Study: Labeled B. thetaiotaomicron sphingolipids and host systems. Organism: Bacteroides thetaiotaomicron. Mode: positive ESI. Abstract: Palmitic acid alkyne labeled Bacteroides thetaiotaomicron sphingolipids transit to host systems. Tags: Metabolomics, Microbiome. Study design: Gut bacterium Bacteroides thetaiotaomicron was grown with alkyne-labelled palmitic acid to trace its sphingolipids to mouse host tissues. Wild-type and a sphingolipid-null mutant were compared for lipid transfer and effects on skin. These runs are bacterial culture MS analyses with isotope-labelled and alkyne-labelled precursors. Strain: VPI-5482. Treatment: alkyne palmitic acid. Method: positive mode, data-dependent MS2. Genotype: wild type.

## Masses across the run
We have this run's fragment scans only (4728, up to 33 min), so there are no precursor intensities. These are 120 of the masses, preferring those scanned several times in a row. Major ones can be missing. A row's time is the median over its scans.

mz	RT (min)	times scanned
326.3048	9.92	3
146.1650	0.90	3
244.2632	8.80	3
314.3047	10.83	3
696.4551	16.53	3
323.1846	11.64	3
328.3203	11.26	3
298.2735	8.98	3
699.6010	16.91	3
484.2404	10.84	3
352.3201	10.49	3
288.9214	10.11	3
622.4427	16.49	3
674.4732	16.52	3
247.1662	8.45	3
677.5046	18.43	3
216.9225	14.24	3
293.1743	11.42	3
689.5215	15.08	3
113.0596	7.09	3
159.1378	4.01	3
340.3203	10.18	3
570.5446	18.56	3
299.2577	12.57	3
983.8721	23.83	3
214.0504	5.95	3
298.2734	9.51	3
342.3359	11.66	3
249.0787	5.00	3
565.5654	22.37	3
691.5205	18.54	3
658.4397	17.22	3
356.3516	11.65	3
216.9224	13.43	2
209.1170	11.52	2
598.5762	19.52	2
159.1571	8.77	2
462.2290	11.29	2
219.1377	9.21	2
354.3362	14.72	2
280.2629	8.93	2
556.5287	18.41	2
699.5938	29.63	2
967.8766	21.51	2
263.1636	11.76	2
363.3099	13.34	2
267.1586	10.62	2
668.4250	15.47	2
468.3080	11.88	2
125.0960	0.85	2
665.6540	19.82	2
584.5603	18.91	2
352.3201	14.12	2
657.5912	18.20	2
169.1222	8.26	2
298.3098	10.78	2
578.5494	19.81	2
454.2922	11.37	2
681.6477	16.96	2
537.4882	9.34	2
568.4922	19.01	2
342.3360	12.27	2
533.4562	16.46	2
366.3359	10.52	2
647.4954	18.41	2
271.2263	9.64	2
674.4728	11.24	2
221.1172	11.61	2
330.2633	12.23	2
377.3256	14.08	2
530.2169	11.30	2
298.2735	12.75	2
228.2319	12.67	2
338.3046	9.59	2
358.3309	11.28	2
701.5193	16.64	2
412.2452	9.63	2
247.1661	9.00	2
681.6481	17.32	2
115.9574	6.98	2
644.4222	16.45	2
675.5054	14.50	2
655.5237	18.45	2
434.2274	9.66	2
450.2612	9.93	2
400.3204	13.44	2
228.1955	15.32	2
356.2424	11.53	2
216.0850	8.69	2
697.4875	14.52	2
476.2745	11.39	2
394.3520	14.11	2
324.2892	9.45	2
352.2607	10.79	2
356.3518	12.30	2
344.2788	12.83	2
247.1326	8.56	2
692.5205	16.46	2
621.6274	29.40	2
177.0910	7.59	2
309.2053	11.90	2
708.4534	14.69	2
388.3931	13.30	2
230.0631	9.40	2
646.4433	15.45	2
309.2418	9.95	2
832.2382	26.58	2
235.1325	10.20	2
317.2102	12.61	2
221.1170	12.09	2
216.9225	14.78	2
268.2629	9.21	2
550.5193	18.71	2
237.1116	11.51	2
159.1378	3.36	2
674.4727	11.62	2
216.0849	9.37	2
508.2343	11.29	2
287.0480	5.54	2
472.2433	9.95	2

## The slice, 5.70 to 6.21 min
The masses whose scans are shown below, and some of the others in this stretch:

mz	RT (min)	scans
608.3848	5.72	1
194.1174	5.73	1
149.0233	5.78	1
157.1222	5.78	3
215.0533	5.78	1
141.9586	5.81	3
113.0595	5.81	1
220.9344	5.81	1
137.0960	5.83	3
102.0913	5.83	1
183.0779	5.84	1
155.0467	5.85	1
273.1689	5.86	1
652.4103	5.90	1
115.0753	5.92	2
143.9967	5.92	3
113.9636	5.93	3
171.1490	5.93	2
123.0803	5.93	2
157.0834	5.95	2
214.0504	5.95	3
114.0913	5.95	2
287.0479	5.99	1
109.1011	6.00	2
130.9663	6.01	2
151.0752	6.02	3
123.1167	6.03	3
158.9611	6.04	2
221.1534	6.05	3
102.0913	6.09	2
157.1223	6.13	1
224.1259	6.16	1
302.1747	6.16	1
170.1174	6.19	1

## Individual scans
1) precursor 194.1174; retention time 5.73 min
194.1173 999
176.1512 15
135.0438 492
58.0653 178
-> Likely formula C11H15NO2 ([M+H]+, ion C11H16NO2+).
Assigned peaks:
- 58.0653 C3H8N+ loss of C8H8O2
- 135.0438 C8H7O2+ loss of C3H9N
- 194.1173 C11H16NO2+ (precursor)
Ranked candidates for C11H15NO2 [M+H]+:
- 1,3-Benzodioxolylbutanamine, CCC(N)Cc1ccc2c(c1)OCO2, p=0.12
- not listed, p=0.88

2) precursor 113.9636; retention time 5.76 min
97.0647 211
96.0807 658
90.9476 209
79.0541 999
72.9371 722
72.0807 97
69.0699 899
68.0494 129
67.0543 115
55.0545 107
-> Likely iron adduct ion: FeC2H4NO+.

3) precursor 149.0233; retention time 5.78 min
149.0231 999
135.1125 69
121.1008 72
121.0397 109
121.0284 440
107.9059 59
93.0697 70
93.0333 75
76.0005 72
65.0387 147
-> The ion is C8H5O3+.
Assigned peaks:
- 65.0387 C5H5+ loss of C3O3
- 93.0333 C6H5O+ loss of C2O2
- 121.0284 C7H5O2+ loss of CO
- 149.0231 C8H5O3+ (precursor)

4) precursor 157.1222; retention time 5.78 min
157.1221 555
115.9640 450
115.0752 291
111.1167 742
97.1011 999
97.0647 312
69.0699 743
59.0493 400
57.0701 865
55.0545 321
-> Likely formula C9H16O2 ([M+H]+, ion C9H17O2+).
Assigned peaks:
- 55.0545 C4H7+ loss of C5H10O2
- 57.0701 C4H9+ loss of C5H8O2
- 59.0493 C3H7O+ loss of C6H10O
- 69.0699 C5H9+ loss of C4H8O2
- 97.0647 C6H9O+ loss of C3H8O
- 97.1011 C7H13+ loss of C2H4O2
- 111.1167 C8H15+ loss of CH2O2
- 115.0752 C6H11O2+ loss of C3H6
- 157.1221 C9H17O2+ (precursor)

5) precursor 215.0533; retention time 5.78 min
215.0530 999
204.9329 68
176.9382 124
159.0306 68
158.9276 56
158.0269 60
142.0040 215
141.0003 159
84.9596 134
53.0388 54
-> Fragments with one fitting formula: 53.0388 C4H5+. No confident formula. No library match.

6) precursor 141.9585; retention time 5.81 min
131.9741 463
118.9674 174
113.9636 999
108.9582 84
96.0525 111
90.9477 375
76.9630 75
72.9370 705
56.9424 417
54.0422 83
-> Likely inorganic or metal-containing ion.

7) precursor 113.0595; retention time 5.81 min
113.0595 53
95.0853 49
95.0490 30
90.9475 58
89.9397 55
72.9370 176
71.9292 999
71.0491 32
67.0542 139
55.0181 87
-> Likely formula C6H8O2 ([M+H]+, ion C6H9O2+). Much of the strong signal is not assigned to this ion.

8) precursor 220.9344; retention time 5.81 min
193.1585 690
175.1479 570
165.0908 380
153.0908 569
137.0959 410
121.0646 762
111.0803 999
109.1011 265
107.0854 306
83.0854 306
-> No confident formula. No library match.

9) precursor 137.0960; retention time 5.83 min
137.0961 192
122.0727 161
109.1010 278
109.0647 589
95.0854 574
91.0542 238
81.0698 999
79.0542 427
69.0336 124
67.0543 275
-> The ion is C9H13O+.
Assigned peaks:
- 67.0543 C5H7+ loss of C4H6O
- 69.0336 C4H5O+ loss of C5H8
- 79.0542 C6H7+ loss of C3H6O
- 81.0698 C6H9+ loss of C3H4O
- 91.0542 C7H7+ loss of C2H6O
- 95.0854 C7H11+ loss of C2H2O
- 109.0647 C7H9O+ loss of C2H4
- 109.1010 C8H13+ loss of CO
- 122.0727 C8H10O+•
- 137.0961 C9H13O+ (precursor)

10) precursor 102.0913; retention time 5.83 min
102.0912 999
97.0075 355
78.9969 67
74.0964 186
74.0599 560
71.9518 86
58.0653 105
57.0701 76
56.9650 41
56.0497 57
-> The ion is C5H12NO+. Likely class: Carboxylic acids and derivatives.
Assigned peaks:
- 56.0497 C3H6N+ loss of C2H6O
- 57.0701 C4H9+ loss of CH3NO
- 58.0653 C3H8N+ loss of C2H4O
- 74.0599 C3H8NO+ loss of C2H4
- 74.0964 C4H12N+ loss of CO
- 102.0912 C5H12NO+ (precursor)

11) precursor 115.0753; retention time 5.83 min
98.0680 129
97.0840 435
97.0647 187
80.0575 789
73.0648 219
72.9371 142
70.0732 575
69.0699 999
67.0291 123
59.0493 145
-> Likely formula C6H10O2 ([M+H]+, ion C6H11O2+).

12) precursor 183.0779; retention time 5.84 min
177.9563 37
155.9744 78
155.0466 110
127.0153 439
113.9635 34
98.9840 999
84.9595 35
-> [M+H]+ of C6H15O4P; best candidate, uncertain: Triethyl phosphate, CCOP(=O)(OCC)OCC. This spectrum alone may not be enough to confirm it.
Assigned peaks:
- 98.9840 H4O4P+ loss of C6H12
- 127.0153 C2H8O4P+ loss of C4H8
- 155.0466 C4H12O4P+ loss of C2H4
Ranked candidates for C6H15O4P [M+H]+:
- Triethyl phosphate, CCOP(=O)(OCC)OCC, p=0.60
- not listed, p=0.40

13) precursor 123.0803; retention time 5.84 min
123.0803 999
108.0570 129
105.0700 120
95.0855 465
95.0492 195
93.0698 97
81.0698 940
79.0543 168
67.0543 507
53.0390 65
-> The ion is C8H11O+.
Assigned peaks:
- 53.0390 C4H5+ loss of C4H6O
- 67.0543 C5H7+ loss of C3H4O
- 79.0543 C6H7+ loss of C2H4O
- 81.0698 C6H9+ loss of C2H2O
- 93.0698 C7H9+ loss of CH2O
- 95.0492 C6H7O+ loss of C2H4
- 95.0855 C7H11+ loss of CO
- 105.0700 C8H9+ loss of H2O
- 108.0570 C7H8O+•
- 123.0803 C8H11O+ (precursor)

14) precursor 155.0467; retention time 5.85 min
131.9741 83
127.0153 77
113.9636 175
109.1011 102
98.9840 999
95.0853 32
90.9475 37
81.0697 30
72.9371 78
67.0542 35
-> [M+H]+ of C4H11O4P, probably Diethyl hydrogen phosphate, CCOP(=O)(O)OCC.
Assigned peaks:
- 98.9840 H4O4P+ loss of C4H8
- 127.0153 C2H8O4P+ loss of C2H4
Ranked candidates for C4H11O4P [M+H]+:
- Diethyl hydrogen phosphate, CCOP(=O)(O)OCC, p=0.89
- not listed, p=0.11

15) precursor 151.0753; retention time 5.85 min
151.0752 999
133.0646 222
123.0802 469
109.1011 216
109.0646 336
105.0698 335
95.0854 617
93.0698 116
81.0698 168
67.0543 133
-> The ion is C9H11O2+.
Assigned peaks:
- 67.0543 C5H7+ loss of C4H4O2
- 81.0698 C6H9+ loss of C3H2O2
- 93.0698 C7H9+ loss of C2H2O2
- 95.0854 C7H11+ loss of C2O2
- 105.0698 C8H9+ loss of CH2O2
- 109.0646 C7H9O+ loss of C2H2O
- 123.0802 C8H11O+ loss of CO
- 133.0646 C9H9O+ loss of H2O
- 151.0752 C9H11O2+ (precursor)

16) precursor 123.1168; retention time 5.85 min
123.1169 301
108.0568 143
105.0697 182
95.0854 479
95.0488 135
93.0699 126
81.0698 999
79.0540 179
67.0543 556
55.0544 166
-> The ion is C9H15+.
Assigned peaks:
- 55.0544 C4H7+ loss of C5H8
- 67.0543 C5H7+ loss of C4H8
- 79.0540 C6H7+ loss of C3H8
- 81.0698 C6H9+ loss of C3H6
- 93.0699 C7H9+ loss of C2H6
- 95.0854 C7H11+ loss of C2H4
- 123.1169 C9H15+ (precursor)

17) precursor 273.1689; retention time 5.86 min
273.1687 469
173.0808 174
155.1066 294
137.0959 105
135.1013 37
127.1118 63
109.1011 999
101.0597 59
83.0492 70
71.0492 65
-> Best ion formula, uncertain: C14H25O5+.
Assigned peaks:
- 71.0492 C4H7O+
- 83.0492 C5H7O+ loss of C9H18O4
- 101.0597 C5H9O2+ loss of C9H16O3
- 109.1011 C8H13+ loss of C6H12O5
- 127.1118 C8H15O+ loss of C6H10O4
- 137.0959 C9H13O+ loss of C5H12O4
- 155.1066 C9H15O2+ loss of C5H10O3
- 173.0808 C8H13O4+ loss of C6H12O
- 273.1687 C14H25O5+ (precursor)

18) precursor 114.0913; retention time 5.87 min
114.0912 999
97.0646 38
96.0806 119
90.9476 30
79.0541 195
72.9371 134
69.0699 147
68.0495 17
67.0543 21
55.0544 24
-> The ion is C6H12NO+.
Assigned peaks:
- 55.0544 C4H7+ loss of C2H5NO
- 67.0543 C5H7+ loss of CH5NO
- 68.0495 C4H6N+ loss of C2H6O
- 69.0699 C5H9+ loss of CH3NO
- 79.0541 C6H7+ loss of H2O + NH3
- 96.0806 C6H10N+ loss of H2O
- 97.0646 C6H9O+ loss of NH3
- 114.0912 C6H12NO+ (precursor)

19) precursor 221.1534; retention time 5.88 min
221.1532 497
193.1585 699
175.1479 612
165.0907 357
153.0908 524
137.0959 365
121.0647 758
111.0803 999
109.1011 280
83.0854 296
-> The ion is C14H21O2+.
Assigned peaks:
- 83.0854 C6H11+ loss of C8H10O2
- 109.1011 C8H13+ loss of C6H8O2
- 111.0803 C7H11O+ loss of C7H10O
- 121.0647 C8H9O+ loss of C6H12O
- 137.0959 C9H13O+ loss of C5H8O
- 153.0908 C9H13O2+ loss of C5H8
- 165.0907 C10H13O2+ loss of C4H8
- 175.1479 C13H19+ loss of CH2O2
- 193.1585 C13H21O+ loss of CO
- 221.1532 C14H21O2+ (precursor)

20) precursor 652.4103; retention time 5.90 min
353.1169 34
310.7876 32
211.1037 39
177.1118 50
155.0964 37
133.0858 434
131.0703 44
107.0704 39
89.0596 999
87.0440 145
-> [M+NH4]+ of C28H58O15, probably HO-PEG14-OH, OCCOCCOCCOCCOCCOCCOCCOCCOCCOCCOCCOCCOCCOCCO.
Assigned peaks:
- 87.0440 C4H7O2+
- 89.0596 C4H9O2+ from *CCOCCO
- 131.0703 C6H11O3+
- 133.0858 C6H13O3+ from *CCOCCOCCO
- 177.1118 C8H17O4+ from *CCOCCOCCOCCO
Ranked candidates for C28H58O15 [M+NH4]+:
- HO-PEG14-OH, OCCOCCOCCOCCOCCOCCOCCOCCOCCOCCOCCOCCOCCOCCO, p=0.85
- not listed, p=0.15

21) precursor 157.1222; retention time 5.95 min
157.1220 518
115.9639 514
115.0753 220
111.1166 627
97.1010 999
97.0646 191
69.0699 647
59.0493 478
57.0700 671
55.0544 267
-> Likely formula C9H16O2 ([M+H]+, ion C9H17O2+).
Assigned peaks:
- 55.0544 C4H7+ loss of C5H10O2
- 57.0700 C4H9+ loss of C5H8O2
- 59.0493 C3H7O+ loss of C6H10O
- 69.0699 C5H9+ loss of C4H8O2
- 97.0646 C6H9O+ loss of C3H8O
- 97.1010 C7H13+ loss of C2H4O2
- 111.1166 C8H15+ loss of CH2O2
- 115.0753 C6H11O2+ loss of C3H6
- 157.1220 C9H17O2+ (precursor)

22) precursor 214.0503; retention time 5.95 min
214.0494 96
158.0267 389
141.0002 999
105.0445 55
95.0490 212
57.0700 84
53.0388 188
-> Fragments with one fitting formula: 105.0445 C6H5N2+. No confident formula. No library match.

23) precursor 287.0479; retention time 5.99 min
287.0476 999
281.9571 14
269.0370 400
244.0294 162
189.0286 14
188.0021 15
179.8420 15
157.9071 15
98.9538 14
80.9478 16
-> Precursor loses H2O to 269.0370. Candidate ion formulas, none certain: C14H11N2O3S+ 0.44. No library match.

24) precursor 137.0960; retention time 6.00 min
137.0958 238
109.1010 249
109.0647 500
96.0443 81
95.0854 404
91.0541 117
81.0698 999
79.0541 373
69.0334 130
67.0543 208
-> The ion is C9H13O+.
Assigned peaks:
- 67.0543 C5H7+ loss of C4H6O
- 69.0334 C4H5O+ loss of C5H8
- 79.0541 C6H7+ loss of C3H6O
- 81.0698 C6H9+ loss of C3H4O
- 91.0541 C7H7+ loss of C2H6O
- 95.0854 C7H11+ loss of C2H2O
- 109.0647 C7H9O+ loss of C2H4
- 109.1010 C8H13+ loss of CO
- 137.0958 C9H13O+ (precursor)

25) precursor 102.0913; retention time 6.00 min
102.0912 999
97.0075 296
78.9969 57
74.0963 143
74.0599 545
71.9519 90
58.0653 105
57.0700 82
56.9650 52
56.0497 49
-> The ion is C5H12NO+. May be an in-source fragment.
Assigned peaks:
- 56.0497 C3H6N+ loss of C2H6O
- 57.0700 C4H9+ loss of CH3NO
- 58.0653 C3H8N+ loss of C2H4O
- 74.0599 C3H8NO+ loss of C2H4
- 74.0963 C4H12N+ loss of CO
- 102.0912 C5H12NO+ (precursor)

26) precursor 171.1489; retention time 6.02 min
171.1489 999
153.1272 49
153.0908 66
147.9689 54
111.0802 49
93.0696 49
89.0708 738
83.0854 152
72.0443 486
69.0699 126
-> Tentatively 3-Cyclohexyl-1,1-dimethylurea, CN(C)C(=O)NC1CCCCC1 or a related isomer (C9H18N2O, [M+H]+).
Assigned peaks:
- 69.0699 C5H9+ loss of C4H10N2O
- 72.0443 C3H6NO+ loss of C6H13N
- 83.0854 C6H11+ loss of C3H8N2O
- 89.0708 C3H9N2O+ loss of C6H10
- 93.0696 C7H9+
- 111.0802 C7H11O+ loss of C2H8N2
- 171.1489 C9H19N2O+ (precursor)
Ranked candidates for C9H18N2O [M+H]+:
- 3-Cyclohexyl-1,1-dimethylurea, CN(C)C(=O)NC1CCCCC1, p=0.30
- not listed, p=0.70

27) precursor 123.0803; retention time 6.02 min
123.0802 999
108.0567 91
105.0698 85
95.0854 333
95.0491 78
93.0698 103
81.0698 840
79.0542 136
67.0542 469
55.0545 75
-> The ion is C8H11O+. Likely class: Phenols.
Assigned peaks:
- 55.0545 C4H7+ loss of C4H4O
- 67.0542 C5H7+ loss of C3H4O
- 79.0542 C6H7+ loss of C2H4O
- 81.0698 C6H9+ loss of C2H2O
- 93.0698 C7H9+ loss of CH2O
- 95.0491 C6H7O+ loss of C2H4
- 95.0854 C7H11+ loss of CO
- 105.0698 C8H9+ loss of H2O
- 108.0567 C7H8O+•
- 123.0802 C8H11O+ (precursor)

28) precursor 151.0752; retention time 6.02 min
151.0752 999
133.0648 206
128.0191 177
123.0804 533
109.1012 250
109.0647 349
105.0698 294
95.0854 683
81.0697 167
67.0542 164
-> The ion is C9H11O2+.
Assigned peaks:
- 67.0542 C5H7+ loss of C4H4O2
- 81.0697 C6H9+ loss of C3H2O2
- 95.0854 C7H11+ loss of C2O2
- 105.0698 C8H9+ loss of CH2O2
- 109.0647 C7H9O+ loss of C2H2O
- 123.0804 C8H11O+ loss of CO
- 133.0648 C9H9O+ loss of H2O
- 151.0752 C9H11O2+ (precursor)

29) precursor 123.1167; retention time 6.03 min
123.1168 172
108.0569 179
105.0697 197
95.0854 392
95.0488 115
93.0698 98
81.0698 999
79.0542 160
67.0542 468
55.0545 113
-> The ion is C9H15+.
Assigned peaks:
- 55.0545 C4H7+ loss of C5H8
- 67.0542 C5H7+ loss of C4H8
- 79.0542 C6H7+ loss of C3H8
- 81.0698 C6H9+ loss of C3H6
- 93.0698 C7H9+ loss of C2H6
- 95.0854 C7H11+ loss of C2H4
- 123.1168 C9H15+ (precursor)

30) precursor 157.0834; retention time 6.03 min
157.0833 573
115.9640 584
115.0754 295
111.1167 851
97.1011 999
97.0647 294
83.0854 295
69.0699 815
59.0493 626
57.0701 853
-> Best ion formula, uncertain: C6H14NaO3+. This spectrum alone may not be enough to confirm it.
Assigned peaks:
- 57.0701 C4H9+ loss of C2H5NaO3
- 59.0493 C3H7O+ loss of C3H7NaO2
- 69.0699 C5H9+
- 83.0854 C6H11+
- 97.0647 C6H9O+
- 115.0754 C6H11O2+
- 157.0833 C6H14NaO3+ (precursor)

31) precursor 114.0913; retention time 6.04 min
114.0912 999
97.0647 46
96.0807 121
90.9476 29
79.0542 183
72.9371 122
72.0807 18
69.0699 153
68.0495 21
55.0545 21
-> The ion is C6H12NO+.
Assigned peaks:
- 55.0545 C4H7+ loss of C2H5NO
- 68.0495 C4H6N+ loss of C2H6O
- 69.0699 C5H9+ loss of CH3NO
- 72.0807 C4H10N+ loss of C2H2O
- 79.0542 C6H7+ loss of H2O + NH3
- 96.0807 C6H10N+ loss of H2O
- 97.0647 C6H9O+ loss of NH3
- 114.0912 C6H12NO+ (precursor)

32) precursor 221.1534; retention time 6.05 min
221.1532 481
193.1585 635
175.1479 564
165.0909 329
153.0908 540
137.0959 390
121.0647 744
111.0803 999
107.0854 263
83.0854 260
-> The ion is C14H21O2+.
Assigned peaks:
- 83.0854 C6H11+ loss of C8H10O2
- 107.0854 C8H11+ loss of C6H10O2
- 111.0803 C7H11O+ loss of C7H10O
- 121.0647 C8H9O+ loss of C6H12O
- 137.0959 C9H13O+ loss of C5H8O
- 153.0908 C9H13O2+ loss of C5H8
- 165.0909 C10H13O2+ loss of C4H8
- 175.1479 C13H19+ loss of CH2O2
- 193.1585 C13H21O+ loss of CO
- 221.1532 C14H21O2+ (precursor)

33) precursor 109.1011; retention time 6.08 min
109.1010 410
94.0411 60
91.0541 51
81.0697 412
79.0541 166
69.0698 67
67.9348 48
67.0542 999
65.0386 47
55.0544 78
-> The ion is C8H13+.
Assigned peaks:
- 55.0544 C4H7+ loss of C4H6
- 65.0386 C5H5+ loss of C3H8
- 67.0542 C5H7+ loss of C3H6
- 69.0698 C5H9+ loss of C3H4
- 79.0541 C6H7+ loss of C2H6
- 81.0697 C6H9+ loss of C2H4
- 109.1010 C8H13+ (precursor)

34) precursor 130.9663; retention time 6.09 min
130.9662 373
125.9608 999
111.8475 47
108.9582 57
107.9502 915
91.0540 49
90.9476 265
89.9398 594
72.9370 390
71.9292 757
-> Likely inorganic or metal-containing ion.

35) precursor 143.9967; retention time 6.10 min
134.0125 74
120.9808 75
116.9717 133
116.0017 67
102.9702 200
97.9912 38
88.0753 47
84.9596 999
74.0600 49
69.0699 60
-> Likely inorganic or metal-containing ion.

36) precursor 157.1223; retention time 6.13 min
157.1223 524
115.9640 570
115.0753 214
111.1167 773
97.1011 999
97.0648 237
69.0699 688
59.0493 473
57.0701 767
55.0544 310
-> Likely formula C9H16O2 ([M+H]+, ion C9H17O2+).
Assigned peaks:
- 55.0544 C4H7+ loss of C5H10O2
- 57.0701 C4H9+ loss of C5H8O2
- 59.0493 C3H7O+ loss of C6H10O
- 69.0699 C5H9+ loss of C4H8O2
- 97.0648 C6H9O+ loss of C3H8O
- 97.1011 C7H13+ loss of C2H4O2
- 111.1167 C8H15+ loss of CH2O2
- 115.0753 C6H11O2+ loss of C3H6
- 157.1223 C9H17O2+ (precursor)

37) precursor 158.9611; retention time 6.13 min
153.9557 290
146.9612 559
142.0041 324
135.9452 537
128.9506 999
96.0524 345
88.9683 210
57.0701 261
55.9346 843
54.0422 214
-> Likely inorganic or metal-containing ion.

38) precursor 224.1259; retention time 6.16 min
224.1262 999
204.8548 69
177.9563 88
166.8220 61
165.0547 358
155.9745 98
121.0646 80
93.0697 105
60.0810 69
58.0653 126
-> Fragments with one fitting formula: 60.0810 C3H10N+, 58.0653 C3H8N+. No confident formula. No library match.

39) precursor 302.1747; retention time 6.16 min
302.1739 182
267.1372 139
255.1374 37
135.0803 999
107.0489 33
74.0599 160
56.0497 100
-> [M+H]+ of C18H23NO3; best candidate, uncertain: 4-[2-[4-(3-amino-2-hydroxypropoxy)phenyl]propan-2-yl]phenol, CC(C)(c1ccc(O)cc1)c1ccc(OCC(O)CN)cc1. Likely class: Benzene and substituted derivatives.
Assigned peaks:
- 56.0497 C3H6N+
- 74.0599 C3H8NO+
- 135.0803 C9H11O+ loss of C9H13NO2
- 267.1372 C18H19O2+ loss of H2O + NH3
- 302.1739 C18H24NO3+ (precursor)
Ranked candidates:
- 4-[2-[4-(3-amino-2-hydroxypropoxy)phenyl]propan-2-yl]phenol, CC(C)(c1ccc(O)cc1)c1ccc(OCC(O)CN)cc1 as [M+H]+, p=0.59
- 4-[2-[4-(oxiran-2-ylmethoxy)phenyl]propan-2-yl]phenol, CC(C)(c1ccc(O)cc1)c1ccc(OCC2CO2)cc1 as [M+NH4]+, p=0.03
- not listed, p=0.38

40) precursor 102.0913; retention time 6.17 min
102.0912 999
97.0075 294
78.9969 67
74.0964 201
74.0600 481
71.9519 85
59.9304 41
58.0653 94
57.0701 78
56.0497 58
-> The ion is C5H12NO+. Likely class: Carboxylic acids and derivatives. May be an in-source fragment.
Assigned peaks:
- 56.0497 C3H6N+ loss of C2H6O
- 57.0701 C4H9+ loss of CH3NO
- 58.0653 C3H8N+ loss of C2H4O
- 74.0600 C3H8NO+ loss of C2H4
- 74.0964 C4H12N+ loss of CO
- 102.0912 C5H12NO+ (precursor)

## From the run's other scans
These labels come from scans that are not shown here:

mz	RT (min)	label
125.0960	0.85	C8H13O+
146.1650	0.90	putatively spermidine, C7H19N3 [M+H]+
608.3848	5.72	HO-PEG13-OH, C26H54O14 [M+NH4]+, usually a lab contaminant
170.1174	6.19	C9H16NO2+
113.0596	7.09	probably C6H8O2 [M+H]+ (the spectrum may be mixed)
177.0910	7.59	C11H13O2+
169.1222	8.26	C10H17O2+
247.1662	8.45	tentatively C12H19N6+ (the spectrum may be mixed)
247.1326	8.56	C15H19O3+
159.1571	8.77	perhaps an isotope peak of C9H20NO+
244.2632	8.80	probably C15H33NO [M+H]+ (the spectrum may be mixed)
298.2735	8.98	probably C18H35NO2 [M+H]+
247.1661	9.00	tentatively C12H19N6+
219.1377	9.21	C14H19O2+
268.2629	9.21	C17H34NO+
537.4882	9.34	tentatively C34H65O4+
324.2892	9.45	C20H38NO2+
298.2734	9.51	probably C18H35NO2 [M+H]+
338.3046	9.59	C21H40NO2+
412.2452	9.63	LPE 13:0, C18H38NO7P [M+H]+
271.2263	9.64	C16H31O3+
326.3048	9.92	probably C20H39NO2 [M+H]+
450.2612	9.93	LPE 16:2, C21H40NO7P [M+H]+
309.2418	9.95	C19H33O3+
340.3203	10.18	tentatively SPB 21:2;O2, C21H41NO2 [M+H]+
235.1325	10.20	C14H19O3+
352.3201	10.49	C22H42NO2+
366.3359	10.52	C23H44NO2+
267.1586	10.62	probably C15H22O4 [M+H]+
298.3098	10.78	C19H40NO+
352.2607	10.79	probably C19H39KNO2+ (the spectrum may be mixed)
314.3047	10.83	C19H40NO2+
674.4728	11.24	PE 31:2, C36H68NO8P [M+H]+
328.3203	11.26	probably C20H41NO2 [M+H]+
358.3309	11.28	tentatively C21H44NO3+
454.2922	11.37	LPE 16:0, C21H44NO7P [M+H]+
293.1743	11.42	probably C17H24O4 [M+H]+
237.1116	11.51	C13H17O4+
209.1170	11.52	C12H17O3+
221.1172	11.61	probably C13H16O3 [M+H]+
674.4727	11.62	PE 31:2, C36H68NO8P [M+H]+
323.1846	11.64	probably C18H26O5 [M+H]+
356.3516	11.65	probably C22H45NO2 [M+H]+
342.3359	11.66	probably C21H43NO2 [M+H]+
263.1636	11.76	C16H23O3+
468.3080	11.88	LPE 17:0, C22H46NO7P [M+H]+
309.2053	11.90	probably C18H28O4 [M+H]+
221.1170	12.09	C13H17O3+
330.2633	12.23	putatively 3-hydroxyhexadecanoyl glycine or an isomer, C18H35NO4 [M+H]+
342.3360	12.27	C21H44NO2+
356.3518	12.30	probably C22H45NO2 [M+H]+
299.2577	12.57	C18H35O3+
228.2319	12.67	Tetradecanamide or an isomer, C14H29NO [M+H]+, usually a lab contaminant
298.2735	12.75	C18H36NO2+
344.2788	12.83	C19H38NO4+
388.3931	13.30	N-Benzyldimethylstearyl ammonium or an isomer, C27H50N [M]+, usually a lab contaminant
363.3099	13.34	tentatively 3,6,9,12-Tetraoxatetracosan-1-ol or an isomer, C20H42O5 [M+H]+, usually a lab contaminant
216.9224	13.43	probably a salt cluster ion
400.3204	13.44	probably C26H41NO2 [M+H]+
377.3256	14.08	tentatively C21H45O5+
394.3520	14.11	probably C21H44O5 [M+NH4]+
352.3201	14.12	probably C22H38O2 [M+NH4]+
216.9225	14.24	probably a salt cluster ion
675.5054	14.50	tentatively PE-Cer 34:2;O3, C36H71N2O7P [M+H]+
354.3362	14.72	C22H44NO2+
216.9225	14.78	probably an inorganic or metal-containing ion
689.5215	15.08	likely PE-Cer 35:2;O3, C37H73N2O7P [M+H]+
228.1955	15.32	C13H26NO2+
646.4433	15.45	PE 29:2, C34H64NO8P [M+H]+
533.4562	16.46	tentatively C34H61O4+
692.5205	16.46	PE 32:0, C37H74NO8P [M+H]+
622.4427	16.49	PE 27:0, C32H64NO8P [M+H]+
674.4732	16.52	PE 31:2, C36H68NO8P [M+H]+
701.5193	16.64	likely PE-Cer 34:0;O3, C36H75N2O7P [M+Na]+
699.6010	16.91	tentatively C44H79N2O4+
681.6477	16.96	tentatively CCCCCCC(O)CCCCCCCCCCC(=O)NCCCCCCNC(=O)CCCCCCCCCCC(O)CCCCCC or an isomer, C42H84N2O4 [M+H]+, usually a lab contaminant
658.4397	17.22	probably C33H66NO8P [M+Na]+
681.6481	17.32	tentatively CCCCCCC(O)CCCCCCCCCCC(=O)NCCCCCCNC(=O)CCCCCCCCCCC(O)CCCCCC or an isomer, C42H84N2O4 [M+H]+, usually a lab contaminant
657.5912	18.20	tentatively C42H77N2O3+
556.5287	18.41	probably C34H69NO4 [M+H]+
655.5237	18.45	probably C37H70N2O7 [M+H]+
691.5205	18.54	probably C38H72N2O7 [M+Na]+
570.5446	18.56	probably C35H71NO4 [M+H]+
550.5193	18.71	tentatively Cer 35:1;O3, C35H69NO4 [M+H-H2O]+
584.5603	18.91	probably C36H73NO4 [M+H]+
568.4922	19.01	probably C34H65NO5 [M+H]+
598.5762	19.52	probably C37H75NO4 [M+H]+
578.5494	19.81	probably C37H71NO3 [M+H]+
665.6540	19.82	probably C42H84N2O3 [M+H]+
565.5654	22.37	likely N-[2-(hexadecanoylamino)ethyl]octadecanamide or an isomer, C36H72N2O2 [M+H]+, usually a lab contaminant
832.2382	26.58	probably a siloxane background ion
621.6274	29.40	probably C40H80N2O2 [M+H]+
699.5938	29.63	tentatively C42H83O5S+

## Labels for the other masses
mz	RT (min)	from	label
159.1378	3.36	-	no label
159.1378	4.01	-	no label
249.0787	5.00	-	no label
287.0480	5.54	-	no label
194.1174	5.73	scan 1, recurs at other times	probably C11H15NO2 [M+H]+ (perhaps background, or a peak's tail)
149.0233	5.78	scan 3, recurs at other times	C8H5O3+ (perhaps background, or a peak's tail)
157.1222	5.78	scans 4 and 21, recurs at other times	probably C9H16O2 [M+H]+ (perhaps background, or a peak's tail)
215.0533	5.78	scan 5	no label
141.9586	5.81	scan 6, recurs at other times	probably an inorganic or metal-containing ion (perhaps background, or a peak's tail)
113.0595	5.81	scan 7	probably C6H8O2 [M+H]+ (the spectrum may be mixed)
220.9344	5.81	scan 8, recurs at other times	no label (perhaps background, or a peak's tail)
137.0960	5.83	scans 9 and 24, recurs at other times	C9H13O+ (perhaps background, or a peak's tail)
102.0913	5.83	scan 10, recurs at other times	C5H12NO+ (perhaps background, or a peak's tail)
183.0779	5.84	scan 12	tentatively Triethyl phosphate, C6H15O4P [M+H]+, usually a lab contaminant
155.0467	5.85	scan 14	likely Diethyl hydrogen phosphate, C4H11O4P [M+H]+, usually a lab contaminant
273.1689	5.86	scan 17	tentatively C14H25O5+
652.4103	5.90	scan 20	likely HO-PEG14-OH, C28H58O15 [M+NH4]+, usually a lab contaminant
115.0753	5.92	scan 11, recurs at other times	probably C6H10O2 [M+H]+ (perhaps background, or a peak's tail)
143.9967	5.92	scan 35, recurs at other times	probably an inorganic or metal-containing ion (perhaps background, or a peak's tail)
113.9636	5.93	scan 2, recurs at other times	probably an iron adduct ion (perhaps background, or a peak's tail)
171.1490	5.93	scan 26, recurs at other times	tentatively 3-Cyclohexyl-1,1-dimethylurea or an isomer, C9H18N2O [M+H]+ (perhaps background, or a peak's tail)
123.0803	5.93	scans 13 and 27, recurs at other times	C8H11O+ (perhaps background, or a peak's tail)
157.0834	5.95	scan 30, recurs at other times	tentatively C6H14NaO3+ (perhaps background, or a peak's tail)
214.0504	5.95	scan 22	no label
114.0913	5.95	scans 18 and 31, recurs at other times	C6H12NO+ (perhaps background, or a peak's tail)
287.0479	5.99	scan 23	no label
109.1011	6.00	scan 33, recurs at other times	C8H13+ (perhaps background, or a peak's tail)
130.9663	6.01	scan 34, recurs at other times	probably an inorganic or metal-containing ion (perhaps background, or a peak's tail)
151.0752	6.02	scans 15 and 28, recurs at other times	C9H11O2+ (perhaps background, or a peak's tail)
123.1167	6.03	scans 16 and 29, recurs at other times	C9H15+ (perhaps background, or a peak's tail)
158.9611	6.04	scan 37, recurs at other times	probably an inorganic or metal-containing ion (perhaps background, or a peak's tail)
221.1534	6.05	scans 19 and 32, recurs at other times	C14H21O2+ (perhaps background, or a peak's tail)
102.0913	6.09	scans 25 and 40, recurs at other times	C5H12NO+ (perhaps background, or a peak's tail)
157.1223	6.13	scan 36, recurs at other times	probably C9H16O2 [M+H]+ (perhaps background, or a peak's tail)
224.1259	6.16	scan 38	no label
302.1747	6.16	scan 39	tentatively 4-[2-[4-(3-amino-2-hydroxypropoxy)phenyl]propan-2-yl]phenol, C18H23NO3 [M+H]+, usually a lab contaminant
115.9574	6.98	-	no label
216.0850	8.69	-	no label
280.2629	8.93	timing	probably [M+H-H2O]+ of the molecule that gives 298.2735 (C18H35NO2)
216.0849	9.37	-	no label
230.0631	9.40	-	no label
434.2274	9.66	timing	probably [M+Na]+ of the molecule that gives 412.2452 (LPE 13:0)
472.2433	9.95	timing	probably [M+Na]+ of the molecule that gives 450.2612 (LPE 16:2)
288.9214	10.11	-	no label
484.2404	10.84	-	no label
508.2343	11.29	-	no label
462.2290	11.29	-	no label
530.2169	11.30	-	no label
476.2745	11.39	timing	probably [M+Na]+ of the molecule that gives 454.2922 (LPE 16:0)
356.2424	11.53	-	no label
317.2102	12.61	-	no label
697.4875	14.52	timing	probably [M+Na]+ of the molecule that gives 675.5054 (tentatively PE-Cer 34:2;O3)
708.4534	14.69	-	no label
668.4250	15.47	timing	probably [M+Na]+ of the molecule that gives 646.4433 (PE 29:2)
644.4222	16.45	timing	probably [M+Na]+ of the molecule that gives 622.4427 (PE 27:0)
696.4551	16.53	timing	probably [M+Na]+ of the molecule that gives 674.4732 (PE 31:2)
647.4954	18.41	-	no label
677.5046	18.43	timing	probably [M+Na]+ of the molecule that gives 655.5237 (C37H70N2O7)
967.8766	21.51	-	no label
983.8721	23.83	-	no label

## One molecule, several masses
- At 8.98 min, 2 masses probably come from one molecule, C18H35NO2: 298.2735 [M+H]+ and 280.2629 [M+H-H2O]+.
- At 9.63 min, 2 masses probably come from one molecule, LPE 13:0 (C18H38NO7P): 412.2452 [M+H]+ and 434.2274 [M+Na]+.
- At 9.93 min, 2 masses probably come from one molecule, LPE 16:2 (C21H40NO7P): 450.2612 [M+H]+ and 472.2433 [M+Na]+.
- At 11.37 min, 2 masses probably come from one molecule, LPE 16:0 (C21H44NO7P): 454.2922 [M+H]+ and 476.2745 [M+Na]+.
- At 14.50 min, 2 masses probably come from one molecule, tentatively PE-Cer 34:2;O3 (C36H71N2O7P): 675.5054 [M+H]+ and 697.4875 [M+Na]+.
- At 15.45 min, 2 masses probably come from one molecule, PE 29:2 (C34H64NO8P): 646.4433 [M+H]+ and 668.4250 [M+Na]+.
- At 16.49 min, 2 masses probably come from one molecule, PE 27:0 (C32H64NO8P): 622.4427 [M+H]+ and 644.4222 [M+Na]+.
- At 16.52 min, 2 masses probably come from one molecule, PE 31:2 (C36H68NO8P): 674.4732 [M+H]+ and 696.4551 [M+Na]+.
- At 18.45 min, 2 masses probably come from one molecule, C37H70N2O7: 655.5237 [M+H]+ and 677.5046 [M+Na]+.